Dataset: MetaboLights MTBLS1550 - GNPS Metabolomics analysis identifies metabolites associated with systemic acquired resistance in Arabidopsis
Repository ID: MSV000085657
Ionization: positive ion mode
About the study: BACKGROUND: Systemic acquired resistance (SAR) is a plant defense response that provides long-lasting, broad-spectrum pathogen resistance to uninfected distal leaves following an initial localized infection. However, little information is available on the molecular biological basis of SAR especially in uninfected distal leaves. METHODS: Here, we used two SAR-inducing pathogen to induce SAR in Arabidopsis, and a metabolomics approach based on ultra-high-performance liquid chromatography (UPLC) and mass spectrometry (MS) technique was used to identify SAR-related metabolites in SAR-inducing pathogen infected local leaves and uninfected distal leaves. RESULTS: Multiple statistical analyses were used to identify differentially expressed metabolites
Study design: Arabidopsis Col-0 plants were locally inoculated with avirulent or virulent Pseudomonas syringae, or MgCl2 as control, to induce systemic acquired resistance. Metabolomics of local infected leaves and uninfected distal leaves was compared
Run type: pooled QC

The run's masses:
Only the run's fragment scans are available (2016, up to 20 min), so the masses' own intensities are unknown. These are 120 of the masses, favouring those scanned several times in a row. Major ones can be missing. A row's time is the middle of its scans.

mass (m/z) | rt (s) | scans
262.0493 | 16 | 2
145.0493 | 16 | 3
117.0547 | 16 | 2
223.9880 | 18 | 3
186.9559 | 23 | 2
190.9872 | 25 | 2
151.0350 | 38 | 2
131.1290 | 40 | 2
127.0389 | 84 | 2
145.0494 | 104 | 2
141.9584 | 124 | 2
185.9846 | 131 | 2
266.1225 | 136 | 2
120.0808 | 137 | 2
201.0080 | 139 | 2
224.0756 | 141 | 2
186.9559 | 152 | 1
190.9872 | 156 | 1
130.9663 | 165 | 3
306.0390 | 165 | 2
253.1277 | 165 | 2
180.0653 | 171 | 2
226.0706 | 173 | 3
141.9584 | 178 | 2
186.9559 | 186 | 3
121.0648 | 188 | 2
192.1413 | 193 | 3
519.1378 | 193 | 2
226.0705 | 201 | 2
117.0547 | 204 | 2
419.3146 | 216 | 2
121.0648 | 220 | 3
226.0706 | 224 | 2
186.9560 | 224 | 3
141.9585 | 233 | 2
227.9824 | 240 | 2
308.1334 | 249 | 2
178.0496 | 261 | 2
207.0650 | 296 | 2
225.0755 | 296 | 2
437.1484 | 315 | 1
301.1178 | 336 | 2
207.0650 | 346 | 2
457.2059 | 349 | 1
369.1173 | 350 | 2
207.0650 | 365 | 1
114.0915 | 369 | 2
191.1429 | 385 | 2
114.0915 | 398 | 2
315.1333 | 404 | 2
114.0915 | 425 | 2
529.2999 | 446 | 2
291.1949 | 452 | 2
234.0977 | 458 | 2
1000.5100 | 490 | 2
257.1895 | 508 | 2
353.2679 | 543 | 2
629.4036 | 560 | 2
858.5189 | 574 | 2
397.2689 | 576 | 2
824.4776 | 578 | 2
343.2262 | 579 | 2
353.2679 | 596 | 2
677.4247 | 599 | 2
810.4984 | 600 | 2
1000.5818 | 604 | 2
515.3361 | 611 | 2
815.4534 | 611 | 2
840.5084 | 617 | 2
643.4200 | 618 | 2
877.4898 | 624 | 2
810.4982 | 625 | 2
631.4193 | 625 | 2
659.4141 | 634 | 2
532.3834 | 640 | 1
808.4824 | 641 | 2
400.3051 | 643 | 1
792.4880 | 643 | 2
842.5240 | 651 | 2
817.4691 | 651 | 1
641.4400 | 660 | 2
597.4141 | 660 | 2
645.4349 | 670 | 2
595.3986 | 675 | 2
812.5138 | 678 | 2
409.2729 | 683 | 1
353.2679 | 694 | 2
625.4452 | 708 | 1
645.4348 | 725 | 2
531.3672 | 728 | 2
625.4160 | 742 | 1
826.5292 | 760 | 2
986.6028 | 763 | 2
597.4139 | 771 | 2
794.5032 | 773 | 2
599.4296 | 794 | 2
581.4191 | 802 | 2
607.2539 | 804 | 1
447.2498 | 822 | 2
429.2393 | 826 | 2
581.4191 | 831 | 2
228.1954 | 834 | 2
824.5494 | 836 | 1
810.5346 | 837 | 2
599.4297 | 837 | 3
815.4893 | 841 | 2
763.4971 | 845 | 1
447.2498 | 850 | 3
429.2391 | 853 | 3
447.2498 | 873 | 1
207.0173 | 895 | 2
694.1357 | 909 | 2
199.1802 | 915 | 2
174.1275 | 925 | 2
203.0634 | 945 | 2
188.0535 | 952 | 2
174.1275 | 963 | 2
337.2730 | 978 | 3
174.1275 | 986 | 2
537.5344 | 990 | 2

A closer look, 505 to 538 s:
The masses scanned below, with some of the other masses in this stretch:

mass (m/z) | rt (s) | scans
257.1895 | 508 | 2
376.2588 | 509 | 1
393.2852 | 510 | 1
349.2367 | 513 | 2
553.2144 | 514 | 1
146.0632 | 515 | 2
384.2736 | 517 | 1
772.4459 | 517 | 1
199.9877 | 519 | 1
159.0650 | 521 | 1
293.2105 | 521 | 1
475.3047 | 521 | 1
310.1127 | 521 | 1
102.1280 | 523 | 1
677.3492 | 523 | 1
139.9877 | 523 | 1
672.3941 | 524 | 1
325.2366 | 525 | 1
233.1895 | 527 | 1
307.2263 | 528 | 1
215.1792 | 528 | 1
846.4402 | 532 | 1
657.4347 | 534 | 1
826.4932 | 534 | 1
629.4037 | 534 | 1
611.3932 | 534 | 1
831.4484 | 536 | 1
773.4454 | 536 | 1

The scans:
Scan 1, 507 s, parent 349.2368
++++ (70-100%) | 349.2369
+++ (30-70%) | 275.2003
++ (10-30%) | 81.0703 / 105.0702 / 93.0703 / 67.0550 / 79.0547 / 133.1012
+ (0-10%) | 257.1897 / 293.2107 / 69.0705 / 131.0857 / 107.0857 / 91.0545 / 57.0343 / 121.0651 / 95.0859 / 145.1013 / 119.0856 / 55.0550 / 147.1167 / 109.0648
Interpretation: Composition C21H33O4+; not identified further. Estimated probability 1.00.
Chance of each structure for C21H34O5 [M+H-H2O]+:
CCC=CCC1C(=O)C=CC1CCCCCCCC(=O)OCC(O)CO (0.21)
other (0.79)
Fragment ions:
m/z 349.2369 precursor
m/z 293.2107 C18H29O3+ (C3H4O lost)
m/z 275.2003 C18H27O2+ (C3H6O2 lost)
m/z 257.1897 C18H25O+ (C3H8O3 lost)
m/z 147.1167 C11H15+
m/z 145.1013 C11H13+
m/z 133.1012 C10H13+
m/z 131.0857 C10H11+
m/z 121.0651 C8H9O+
m/z 119.0856 C9H11+
m/z 109.0648 C7H9O+
m/z 107.0857 C8H11+
m/z 105.0702 C8H9+
m/z 95.0859 C7H11+
m/z 93.0703 C7H9+
m/z 91.0545 C7H7+
m/z 81.0703 C6H9+
m/z 79.0547 C6H7+
m/z 69.0705 C5H9+
m/z 67.0550 C5H7+
m/z 57.0343 C3H5O+
m/z 55.0550 C4H7+

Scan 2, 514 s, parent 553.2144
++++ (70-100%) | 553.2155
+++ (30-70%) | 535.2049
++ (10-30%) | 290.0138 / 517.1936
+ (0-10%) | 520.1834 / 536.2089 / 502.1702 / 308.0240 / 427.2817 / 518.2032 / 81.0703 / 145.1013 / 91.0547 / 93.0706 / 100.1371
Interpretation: Precursor loses H2O to 535.2049, 2 H2O to 517.1936. Candidate ion formulas, none certain: C22H38N2O12P+, score 0.09. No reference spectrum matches.

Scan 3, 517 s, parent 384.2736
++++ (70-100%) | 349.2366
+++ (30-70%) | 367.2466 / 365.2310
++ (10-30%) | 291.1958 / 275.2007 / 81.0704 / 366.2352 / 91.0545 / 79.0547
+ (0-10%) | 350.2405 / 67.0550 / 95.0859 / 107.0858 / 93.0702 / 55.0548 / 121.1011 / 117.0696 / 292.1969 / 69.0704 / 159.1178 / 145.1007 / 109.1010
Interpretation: Ion C21H38NO5+, likely [M+NH4]+ of C21H34O5; structure open.

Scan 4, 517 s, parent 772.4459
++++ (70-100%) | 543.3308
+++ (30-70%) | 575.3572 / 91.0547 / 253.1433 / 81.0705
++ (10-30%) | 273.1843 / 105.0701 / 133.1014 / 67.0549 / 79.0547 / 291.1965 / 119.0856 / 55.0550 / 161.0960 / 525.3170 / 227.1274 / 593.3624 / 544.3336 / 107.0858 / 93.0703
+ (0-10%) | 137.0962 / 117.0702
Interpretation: Tentative composition C39H66NO14+. Estimated probability 0.53.
Fragment ions:
m/z 575.3572 C33H51O8+
m/z 291.1965 C18H27O3+
m/z 253.1433 C14H21O4+
m/z 227.1274 C12H19O4+
m/z 161.0960 C11H13O+
m/z 137.0962 C9H13O+
m/z 133.1014 C10H13+
m/z 119.0856 C9H11+
m/z 117.0702 C9H9+
m/z 107.0858 C8H11+
m/z 105.0701 C8H9+
m/z 93.0703 C7H9+
m/z 91.0547 C7H7+
m/z 81.0705 C6H9+
m/z 79.0547 C6H7+
m/z 67.0549 C5H7+
m/z 55.0550 C4H7+

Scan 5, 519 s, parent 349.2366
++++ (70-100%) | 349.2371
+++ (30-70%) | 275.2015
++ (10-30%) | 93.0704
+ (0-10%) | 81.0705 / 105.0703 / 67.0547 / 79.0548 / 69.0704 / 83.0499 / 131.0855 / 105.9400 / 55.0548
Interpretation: Composition C21H33O4+; not identified further. Estimated probability 0.99.
Fragment ions:
m/z 349.2371 precursor
m/z 275.2015 C18H27O2+ (C3H6O2 lost)
m/z 131.0855 C10H11+
m/z 105.0703 C8H9+
m/z 93.0704 C7H9+
m/z 83.0499 C5H7O+
m/z 81.0705 C6H9+
m/z 79.0548 C6H7+
m/z 69.0704 C5H9+
m/z 67.0547 C5H7+
m/z 55.0548 C4H7+

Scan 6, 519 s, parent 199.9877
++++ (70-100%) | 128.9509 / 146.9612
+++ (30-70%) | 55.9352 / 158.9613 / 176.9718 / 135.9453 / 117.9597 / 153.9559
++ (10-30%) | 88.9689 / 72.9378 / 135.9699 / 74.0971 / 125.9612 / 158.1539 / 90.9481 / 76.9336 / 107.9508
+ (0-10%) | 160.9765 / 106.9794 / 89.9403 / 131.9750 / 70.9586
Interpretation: Likely inorganic or metal-containing ion. Estimated probability 0.80.

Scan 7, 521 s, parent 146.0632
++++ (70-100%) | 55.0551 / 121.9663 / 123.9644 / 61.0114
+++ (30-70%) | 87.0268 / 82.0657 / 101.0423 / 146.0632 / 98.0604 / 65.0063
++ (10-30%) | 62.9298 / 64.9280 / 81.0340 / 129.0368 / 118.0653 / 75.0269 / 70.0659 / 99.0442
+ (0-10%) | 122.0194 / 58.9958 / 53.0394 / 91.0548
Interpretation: [M+H]+ of C6H11NOS; best candidate, uncertain: 5-methylsulfinylpentyl nitrile, C[S+]([O-])CCCCC#N. Estimated probability 0.54.
Chance of each structure for C6H11NOS [M+H]+:
5-methylsulfinylpentyl nitrile, C[S+]([O-])CCCCC#N (0.54)
other (0.46)
Fragment ions:
m/z 146.0632 precursor
m/z 129.0368 C6H9OS+ (NH3 lost)
m/z 101.0423 C5H9S+ (CH3NO lost)
m/z 98.0604 C5H8NO+ (CH4S lost)
m/z 87.0268 C4H7S+ (C2H5NO lost)
m/z 82.0657 C5H8N+ (CH4OS lost)
m/z 81.0340 C5H5O+
m/z 75.0269 C3H7S+ (C3H5NO lost)
m/z 70.0659 C4H8N+ (C2H4OS lost)
m/z 65.0063 CH5OS+ (C5H7N lost)
m/z 61.0114 C2H5S+ (C4H7NO lost)
m/z 58.9958 C2H3S+ (C4H9NO lost)
m/z 55.0551 C4H7+ (C2H5NOS lost)
m/z 53.0394 C4H5+ (C2H7NOS lost)

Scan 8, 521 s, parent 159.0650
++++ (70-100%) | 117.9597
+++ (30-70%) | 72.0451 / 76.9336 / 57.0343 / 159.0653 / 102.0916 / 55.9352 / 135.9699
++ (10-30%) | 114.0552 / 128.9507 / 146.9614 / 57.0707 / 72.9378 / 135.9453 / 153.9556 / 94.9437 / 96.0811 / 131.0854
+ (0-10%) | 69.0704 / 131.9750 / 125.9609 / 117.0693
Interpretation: Tentative composition C7H11O4+. This spectrum alone may not be enough to confirm it. Much of the strong signal is not assigned to this ion.

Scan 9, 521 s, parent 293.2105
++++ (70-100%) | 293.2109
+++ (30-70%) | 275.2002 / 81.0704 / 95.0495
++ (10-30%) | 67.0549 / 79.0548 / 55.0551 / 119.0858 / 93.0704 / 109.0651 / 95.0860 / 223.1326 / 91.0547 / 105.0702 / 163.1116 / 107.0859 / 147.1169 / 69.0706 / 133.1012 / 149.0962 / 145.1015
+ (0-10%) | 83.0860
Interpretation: Composition C18H29O3+; not identified further. Estimated probability 1.00. Class: Fatty Acyls.
Fragment ions:
m/z 293.2109 precursor
m/z 275.2002 C18H27O2+ (H2O lost)
m/z 223.1326 C13H19O3+ (C5H10 lost)
m/z 163.1116 C11H15O+
m/z 149.0962 C10H13O+
m/z 147.1169 C11H15+
m/z 145.1015 C11H13+
m/z 133.1012 C10H13+
m/z 119.0858 C9H11+
m/z 109.0651 C7H9O+
m/z 107.0859 C8H11+
m/z 105.0702 C8H9+
m/z 95.0860 C7H11+
m/z 95.0495 C6H7O+
m/z 93.0704 C7H9+
m/z 91.0547 C7H7+
m/z 83.0860 C6H11+
m/z 81.0704 C6H9+
m/z 79.0548 C6H7+
m/z 69.0706 C5H9+
m/z 67.0549 C5H7+
m/z 55.0551 C4H7+

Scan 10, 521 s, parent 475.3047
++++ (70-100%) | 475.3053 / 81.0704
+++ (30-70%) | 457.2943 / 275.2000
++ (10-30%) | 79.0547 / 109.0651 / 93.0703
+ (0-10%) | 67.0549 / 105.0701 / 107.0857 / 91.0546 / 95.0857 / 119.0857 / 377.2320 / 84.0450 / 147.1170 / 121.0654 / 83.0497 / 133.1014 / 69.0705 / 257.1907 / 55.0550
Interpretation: Composition C28H43O6+; not identified further. Estimated probability 0.92.
Fragment ions:
m/z 475.3053 precursor
m/z 457.2943 C28H41O5+ (H2O lost)
m/z 377.2320 C22H33O5+ (C6H10O lost)
m/z 275.2000 C18H27O2+
m/z 257.1907 C18H25O+
m/z 147.1170 C11H15+
m/z 133.1014 C10H13+
m/z 121.0654 C8H9O+
m/z 119.0857 C9H11+
m/z 109.0651 C7H9O+
m/z 107.0857 C8H11+
m/z 105.0701 C8H9+
m/z 95.0857 C7H11+
m/z 93.0703 C7H9+
m/z 91.0546 C7H7+
m/z 83.0497 C5H7O+
m/z 81.0704 C6H9+
m/z 79.0547 C6H7+
m/z 69.0705 C5H9+
m/z 67.0549 C5H7+
m/z 55.0550 C4H7+

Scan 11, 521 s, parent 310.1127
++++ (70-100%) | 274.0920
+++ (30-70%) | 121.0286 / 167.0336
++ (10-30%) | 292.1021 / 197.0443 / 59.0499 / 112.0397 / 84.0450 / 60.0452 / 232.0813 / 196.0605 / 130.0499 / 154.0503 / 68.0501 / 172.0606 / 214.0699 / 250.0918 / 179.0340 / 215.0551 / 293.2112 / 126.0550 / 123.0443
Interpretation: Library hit: N-acetylneuraminate; C11H19NO9; [M+H]+; CC(=O)NC1C(O)CC(O)(C(=O)O)OC1C(O)C(O)CO. Ambiguous: Aceneuramic acid (CC(=O)NC(C(O)CC(=O)C(=O)O)C(O)C(O)C(O)CO) fits too. Class: Organooxygen compounds.
Fragment ions:
m/z 274.0920 C11H16NO7+ (2 H2O lost)
m/z 250.0918 C9H16NO7+ (C2H4O2 lost)
m/z 232.0813 C9H14NO6+ (C2H6O3 lost)
m/z 215.0551 C9H11O6+
m/z 197.0443 C9H9O5+
m/z 196.0605 C9H10NO4+
m/z 179.0340 C9H7O4+
m/z 172.0606 C7H10NO4+
m/z 167.0336 C8H7O4+
m/z 154.0503 C7H8NO3+
m/z 130.0499 C5H8NO3+
m/z 126.0550 C6H8NO2+
m/z 123.0443 C7H7O2+
m/z 121.0286 C7H5O2+
m/z 112.0397 C5H6NO2+
m/z 84.0450 C4H6NO+
m/z 68.0501 C4H6N+
m/z 60.0452 C2H6NO+

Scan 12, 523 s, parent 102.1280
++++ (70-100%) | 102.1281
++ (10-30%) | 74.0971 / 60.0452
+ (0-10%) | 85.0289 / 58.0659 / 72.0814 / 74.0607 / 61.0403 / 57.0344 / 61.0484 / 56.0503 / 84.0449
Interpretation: [M+H]+ of C6H15N, probably Triethylamine, CCN(CC)CC. Estimated probability 0.81. Class: Organonitrogen compounds.
Chance of each structure for C6H15N [M+H]+:
Triethylamine, CCN(CC)CC (0.81)
other (0.19)
Fragment ions:
m/z 102.1281 precursor
m/z 74.0971 C4H12N+ (C2H4 lost)
m/z 72.0814 C4H10N+ (C2H6 lost)
m/z 58.0659 C3H8N+ (C3H8 lost)

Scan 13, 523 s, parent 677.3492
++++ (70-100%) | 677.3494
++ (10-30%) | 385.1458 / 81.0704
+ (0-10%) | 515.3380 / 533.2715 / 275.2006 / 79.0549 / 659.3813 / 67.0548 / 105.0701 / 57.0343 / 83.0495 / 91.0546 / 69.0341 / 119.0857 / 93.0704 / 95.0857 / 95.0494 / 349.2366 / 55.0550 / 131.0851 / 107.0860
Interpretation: Fragments with one fitting formula: 119.0857 C9H11+, 107.0860 C8H11+, 105.0701 C8H9+, 95.0857 C7H11+, 95.0494 C6H7O+, 93.0704 C7H9+, 91.0546 C7H7+, 83.0495 C5H7O+, 81.0704 C6H9+, 69.0341 C4H5O+, 67.0548 C5H7+. No formula scored well. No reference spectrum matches.

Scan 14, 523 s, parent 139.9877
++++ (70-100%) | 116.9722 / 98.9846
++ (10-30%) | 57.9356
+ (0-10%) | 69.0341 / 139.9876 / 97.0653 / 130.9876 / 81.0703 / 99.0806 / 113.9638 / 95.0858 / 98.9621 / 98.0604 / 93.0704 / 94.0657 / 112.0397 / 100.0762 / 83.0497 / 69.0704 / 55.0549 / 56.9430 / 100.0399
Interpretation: No formula scored well. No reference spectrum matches.

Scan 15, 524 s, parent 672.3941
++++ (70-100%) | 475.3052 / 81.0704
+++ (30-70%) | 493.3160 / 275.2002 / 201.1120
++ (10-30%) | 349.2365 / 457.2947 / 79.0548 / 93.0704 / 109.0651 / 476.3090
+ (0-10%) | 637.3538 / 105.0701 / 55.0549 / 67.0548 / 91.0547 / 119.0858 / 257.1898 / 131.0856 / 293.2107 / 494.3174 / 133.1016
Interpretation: Fragments with one fitting formula: 133.1016 C10H13+, 131.0856 C10H11+, 119.0858 C9H11+, 109.0651 C7H9O+, 105.0701 C8H9+, 93.0704 C7H9+, 91.0547 C7H7+, 81.0704 C6H9+, 79.0548 C6H7+, 67.0548 C5H7+. No formula scored well. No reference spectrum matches.

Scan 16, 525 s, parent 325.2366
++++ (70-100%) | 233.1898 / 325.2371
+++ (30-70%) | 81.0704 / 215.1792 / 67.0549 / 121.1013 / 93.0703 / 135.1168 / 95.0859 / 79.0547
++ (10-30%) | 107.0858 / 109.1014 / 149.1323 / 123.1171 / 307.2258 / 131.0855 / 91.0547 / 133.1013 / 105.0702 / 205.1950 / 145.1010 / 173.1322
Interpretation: Composition C19H33O4+; not identified further. Estimated probability 1.00.
Fragment ions:
m/z 325.2371 precursor
m/z 233.1898 C16H25O+ (C3H8O3 lost)
m/z 215.1792 C16H23+
m/z 205.1950 C15H25+
m/z 173.1322 C13H17+
m/z 149.1323 C11H17+
m/z 145.1010 C11H13+
m/z 135.1168 C10H15+
m/z 133.1013 C10H13+
m/z 131.0855 C10H11+
m/z 123.1171 C9H15+
m/z 121.1013 C9H13+
m/z 109.1014 C8H13+
m/z 107.0858 C8H11+
m/z 105.0702 C8H9+
m/z 95.0859 C7H11+
m/z 93.0703 C7H9+
m/z 91.0547 C7H7+
m/z 81.0704 C6H9+
m/z 79.0547 C6H7+
m/z 67.0549 C5H7+

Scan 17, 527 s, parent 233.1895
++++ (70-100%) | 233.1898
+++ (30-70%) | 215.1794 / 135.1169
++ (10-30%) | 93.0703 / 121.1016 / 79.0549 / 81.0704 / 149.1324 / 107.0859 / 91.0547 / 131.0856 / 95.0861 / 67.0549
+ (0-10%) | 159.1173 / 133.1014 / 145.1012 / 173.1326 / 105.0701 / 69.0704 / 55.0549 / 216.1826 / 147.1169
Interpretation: Composition C16H25O+; not identified further. Estimated probability 1.00.
Fragment ions:
m/z 233.1898 precursor
m/z 215.1794 C16H23+ (H2O lost)
m/z 173.1326 C13H17+ (C3H8O lost)
m/z 159.1173 C12H15+ (C4H10O lost)
m/z 149.1324 C11H17+ (C5H8O lost)
m/z 147.1169 C11H15+ (C5H10O lost)
m/z 145.1012 C11H13+ (C5H12O lost)
m/z 135.1169 C10H15+ (C6H10O lost)
m/z 133.1014 C10H13+
m/z 131.0856 C10H11+
m/z 121.1016 C9H13+
m/z 107.0859 C8H11+
m/z 105.0701 C8H9+
m/z 95.0861 C7H11+
m/z 93.0703 C7H9+
m/z 91.0547 C7H7+
m/z 81.0704 C6H9+
m/z 79.0549 C6H7+
m/z 69.0704 C5H9+
m/z 67.0549 C5H7+
m/z 55.0549 C4H7+

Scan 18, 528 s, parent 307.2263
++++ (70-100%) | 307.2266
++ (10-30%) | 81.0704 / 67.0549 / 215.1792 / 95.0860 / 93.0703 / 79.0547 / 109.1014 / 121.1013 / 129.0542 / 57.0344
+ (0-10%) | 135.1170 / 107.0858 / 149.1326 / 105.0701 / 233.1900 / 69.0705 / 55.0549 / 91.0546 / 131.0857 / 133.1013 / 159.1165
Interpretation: Tentatively the lipid MG 16:3 (C19H32O4, [M+H-H2O]+). Estimated probability 0.56.
Fragment ions:
m/z 307.2266 precursor
m/z 233.1900 C16H25O+ (C3H6O2 lost)
m/z 215.1792 C16H23+ (C3H8O3 lost)
m/z 159.1165 C12H15+
m/z 149.1326 C11H17+
m/z 135.1170 C10H15+
m/z 133.1013 C10H13+
m/z 131.0857 C10H11+
m/z 129.0542 C6H9O3+
m/z 121.1013 C9H13+
m/z 109.1014 C8H13+
m/z 107.0858 C8H11+
m/z 105.0701 C8H9+
m/z 95.0860 C7H11+
m/z 93.0703 C7H9+
m/z 91.0546 C7H7+
m/z 81.0704 C6H9+
m/z 79.0547 C6H7+
m/z 69.0705 C5H9+
m/z 67.0549 C5H7+
m/z 57.0344 C3H5O+
m/z 55.0549 C4H7+

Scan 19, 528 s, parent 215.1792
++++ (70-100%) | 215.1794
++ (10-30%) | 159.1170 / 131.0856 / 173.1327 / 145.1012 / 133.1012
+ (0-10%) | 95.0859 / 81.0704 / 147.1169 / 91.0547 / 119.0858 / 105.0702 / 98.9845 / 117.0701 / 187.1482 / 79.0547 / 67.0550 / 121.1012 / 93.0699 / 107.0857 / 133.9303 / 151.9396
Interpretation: Composition C16H23+; not identified further. Estimated probability 1.00.
Fragment ions:
m/z 215.1794 precursor
m/z 187.1482 C14H19+ (C2H4 lost)
m/z 173.1327 C13H17+ (C3H6 lost)
m/z 159.1170 C12H15+ (C4H8 lost)
m/z 147.1169 C11H15+ (C5H8 lost)
m/z 145.1012 C11H13+ (C5H10 lost)
m/z 133.1012 C10H13+ (C6H10 lost)
m/z 131.0856 C10H11+ (C6H12 lost)
m/z 121.1012 C9H13+ (C7H10 lost)
m/z 119.0858 C9H11+ (C7H12 lost)
m/z 117.0701 C9H9+ (C7H14 lost)
m/z 107.0857 C8H11+
m/z 105.0702 C8H9+
m/z 95.0859 C7H11+
m/z 93.0699 C7H9+
m/z 91.0547 C7H7+
m/z 81.0704 C6H9+
m/z 79.0547 C6H7+
m/z 67.0550 C5H7+

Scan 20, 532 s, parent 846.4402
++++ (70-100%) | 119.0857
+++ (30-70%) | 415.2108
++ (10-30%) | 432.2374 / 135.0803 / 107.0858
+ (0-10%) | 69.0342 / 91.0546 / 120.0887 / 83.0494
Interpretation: Fragments with one fitting formula: 135.0803 C9H11O+, 119.0857 C9H11+, 107.0858 C8H11+. No formula scored well. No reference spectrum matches.

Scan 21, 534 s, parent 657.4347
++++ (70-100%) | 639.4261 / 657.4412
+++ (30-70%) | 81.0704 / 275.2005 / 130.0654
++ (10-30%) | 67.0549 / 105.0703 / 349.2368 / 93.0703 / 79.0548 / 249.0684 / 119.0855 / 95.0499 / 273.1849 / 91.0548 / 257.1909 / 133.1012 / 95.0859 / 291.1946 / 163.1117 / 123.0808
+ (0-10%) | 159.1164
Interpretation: Precursor loses H2O to 639.4261. Fragments with one fitting formula: 163.1117 C11H15O+, 133.1012 C10H13+, 130.0654 C9H8N+, 123.0808 C8H11O+, 119.0855 C9H11+, 105.0703 C8H9+, 95.0859 C7H11+, 93.0703 C7H9+, 91.0548 C7H7+, 81.0704 C6H9+, 79.0548 C6H7+. Possible markers: 130.0654 (indole methylene). Candidate ion formulas, none certain: C31H67N2O8P2+, score 0.39. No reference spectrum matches.

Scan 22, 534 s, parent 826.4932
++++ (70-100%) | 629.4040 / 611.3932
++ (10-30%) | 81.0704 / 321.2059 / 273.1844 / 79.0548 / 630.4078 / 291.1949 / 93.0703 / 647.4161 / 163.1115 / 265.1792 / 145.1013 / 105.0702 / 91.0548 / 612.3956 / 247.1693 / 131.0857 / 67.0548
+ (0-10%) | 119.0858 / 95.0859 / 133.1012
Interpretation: Ion C43H72NO14+, likely [M+NH4]+ of C43H68O14; structure open. Estimated probability 0.91.
Fragment ions:
m/z 647.4161 C37H59O9+
m/z 629.4040 C37H57O8+
m/z 321.2059 C19H29O4+
m/z 291.1949 C18H27O3+
m/z 273.1844 C18H25O2+
m/z 247.1693 C16H23O2+
m/z 163.1115 C11H15O+
m/z 145.1013 C11H13+
m/z 133.1012 C10H13+
m/z 131.0857 C10H11+
m/z 119.0858 C9H11+
m/z 105.0702 C8H9+
m/z 95.0859 C7H11+
m/z 93.0703 C7H9+
m/z 91.0548 C7H7+
m/z 81.0704 C6H9+
m/z 79.0548 C6H7+
m/z 67.0548 C5H7+

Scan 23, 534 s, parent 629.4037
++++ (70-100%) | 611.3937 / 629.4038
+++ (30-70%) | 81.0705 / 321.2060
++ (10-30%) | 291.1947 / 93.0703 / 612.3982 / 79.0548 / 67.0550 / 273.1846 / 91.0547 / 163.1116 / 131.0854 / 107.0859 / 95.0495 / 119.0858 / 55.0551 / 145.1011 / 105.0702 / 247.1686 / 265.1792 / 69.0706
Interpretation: Tentative composition C37H57O8+. Estimated probability 0.78.
Fragment ions:
m/z 629.4038 precursor
m/z 611.3937 C37H55O7+ (H2O lost)
m/z 321.2060 C19H29O4+
m/z 273.1846 C18H25O2+
m/z 163.1116 C11H15O+
m/z 145.1011 C11H13+
m/z 131.0854 C10H11+
m/z 119.0858 C9H11+
m/z 107.0859 C8H11+
m/z 105.0702 C8H9+
m/z 95.0495 C6H7O+
m/z 93.0703 C7H9+
m/z 91.0547 C7H7+
m/z 81.0705 C6H9+
m/z 79.0548 C6H7+
m/z 69.0706 C5H9+
m/z 67.0550 C5H7+
m/z 55.0551 C4H7+

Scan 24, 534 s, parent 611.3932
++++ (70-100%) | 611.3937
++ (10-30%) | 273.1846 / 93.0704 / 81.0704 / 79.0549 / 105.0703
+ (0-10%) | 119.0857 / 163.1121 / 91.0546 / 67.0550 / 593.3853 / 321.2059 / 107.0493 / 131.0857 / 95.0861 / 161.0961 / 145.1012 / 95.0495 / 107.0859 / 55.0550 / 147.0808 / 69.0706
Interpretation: Tentative composition C37H55O7+. Estimated probability 0.54.
Fragment ions:
m/z 611.3937 precursor
m/z 593.3853 C37H53O6+ (H2O lost)
m/z 321.2059 C19H29O4+
m/z 273.1846 C18H25O2+
m/z 163.1121 C11H15O+
m/z 161.0961 C11H13O+
m/z 147.0808 C10H11O+
m/z 145.1012 C11H13+
m/z 131.0857 C10H11+
m/z 119.0857 C9H11+
m/z 107.0859 C8H11+
m/z 107.0493 C7H7O+
m/z 105.0703 C8H9+
m/z 95.0861 C7H11+
m/z 95.0495 C6H7O+
m/z 93.0704 C7H9+
m/z 91.0546 C7H7+
m/z 81.0704 C6H9+
m/z 79.0549 C6H7+
m/z 69.0706 C5H9+
m/z 67.0550 C5H7+
m/z 55.0550 C4H7+

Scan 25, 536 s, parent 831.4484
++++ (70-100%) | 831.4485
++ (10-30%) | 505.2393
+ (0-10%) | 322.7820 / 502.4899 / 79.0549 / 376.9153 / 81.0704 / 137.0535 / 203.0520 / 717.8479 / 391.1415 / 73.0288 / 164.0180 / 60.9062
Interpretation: Comes out with scan 22, and together they fit one molecule, C43H68O14, as [M+NH4]+ there and [M+Na]+ here. That would make the ion C43H68NaO14+.

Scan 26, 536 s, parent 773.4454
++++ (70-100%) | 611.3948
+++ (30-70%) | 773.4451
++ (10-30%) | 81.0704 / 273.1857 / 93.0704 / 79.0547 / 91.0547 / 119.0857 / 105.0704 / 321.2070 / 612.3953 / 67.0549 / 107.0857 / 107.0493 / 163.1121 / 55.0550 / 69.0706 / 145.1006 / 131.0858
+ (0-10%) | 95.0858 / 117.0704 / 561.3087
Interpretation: Elutes with scan 22, and together they fit one molecule, C43H68O14, as [M+NH4]+ there and [M+H-2H2O]+ here. Without that clue: Precursor loses C6H10O5 to 611.3948. Fragments with one fitting formula: 163.1121 C11H15O+, 131.0858 C10H11+, 119.0857 C9H11+, 117.0704 C9H9+, 107.0857 C8H11+, 107.0493 C7H7O+, 105.0704 C8H9+, 95.0858 C7H11+, 93.0704 C7H9+, 91.0547 C7H7+, 81.0704 C6H9+, 79.0547 C6H7+. Possible markers: 91.0547 (benzyl or tropylium). No formula scored well. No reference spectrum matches.

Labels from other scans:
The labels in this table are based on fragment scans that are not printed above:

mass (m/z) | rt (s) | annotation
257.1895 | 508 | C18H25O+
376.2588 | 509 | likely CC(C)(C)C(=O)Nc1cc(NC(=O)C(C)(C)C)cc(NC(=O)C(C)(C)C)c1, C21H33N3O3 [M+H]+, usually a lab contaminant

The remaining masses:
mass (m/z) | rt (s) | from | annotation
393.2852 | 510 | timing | probably [M+NH4]+ of the molecule that gives 376.2588 (C21H33N3O3), usually a lab contaminant
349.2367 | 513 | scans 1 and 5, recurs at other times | C21H33O4+ (perhaps background, or a peak's tail)
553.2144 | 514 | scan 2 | unknown
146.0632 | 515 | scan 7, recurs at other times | tentatively 5-methylsulfinylpentyl nitrile, C6H11NOS [M+H]+ (perhaps background, or a peak's tail)
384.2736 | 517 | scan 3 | probably C21H34O5 [M+NH4]+
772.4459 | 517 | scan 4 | tentatively C39H66NO14+
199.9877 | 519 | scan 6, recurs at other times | probably an inorganic or metal-containing ion (perhaps background, or a peak's tail)
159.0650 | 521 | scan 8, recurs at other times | tentatively C7H11O4+ (the spectrum may be mixed) (perhaps background, or a peak's tail)
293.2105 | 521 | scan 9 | C18H29O3+
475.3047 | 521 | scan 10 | C28H43O6+
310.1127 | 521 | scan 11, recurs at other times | putatively N-acetylneuraminate or an isomer, C11H19NO9 [M+H]+ (perhaps background, or a peak's tail)
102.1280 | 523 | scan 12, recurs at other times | likely Triethylamine, C6H15N [M+H]+, usually a lab contaminant (perhaps background, or a peak's tail)
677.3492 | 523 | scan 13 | unknown
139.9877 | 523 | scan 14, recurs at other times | unknown (perhaps background, or a peak's tail)
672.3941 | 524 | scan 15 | unknown
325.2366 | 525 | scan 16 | C19H33O4+
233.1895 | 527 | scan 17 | C16H25O+
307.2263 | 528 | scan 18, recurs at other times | tentatively MG 16:3, C19H32O4 [M+H-H2O]+ (perhaps background, or a peak's tail)
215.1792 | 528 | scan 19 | C16H23+
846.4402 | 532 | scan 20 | unknown
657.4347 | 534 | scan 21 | unknown
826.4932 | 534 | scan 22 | probably C43H68O14 [M+NH4]+
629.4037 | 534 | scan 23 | tentatively C37H57O8+
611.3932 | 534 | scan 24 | tentatively C37H55O7+
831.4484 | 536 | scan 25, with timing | probably [M+Na]+ of the molecule that gives 826.4932 (C43H68O14)
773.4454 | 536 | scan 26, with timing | probably [M+H-2H2O]+ of the molecule that gives 826.4932 (C43H68O14)

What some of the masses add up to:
- At 509 s, 2 masses probably come from one molecule, likely CC(C)(C)C(=O)Nc1cc(NC(=O)C(C)(C)C)cc(NC(=O)C(C)(C)C)c1 (C21H33N3O3), usually a lab contaminant: 376.2588 [M+H]+ and 393.2852 [M+NH4]+.
- At 534 s, 3 masses probably come from one molecule, C43H68O14: 826.4932 [M+NH4]+, 831.4484 [M+Na]+ and 773.4454 [M+H-2H2O]+.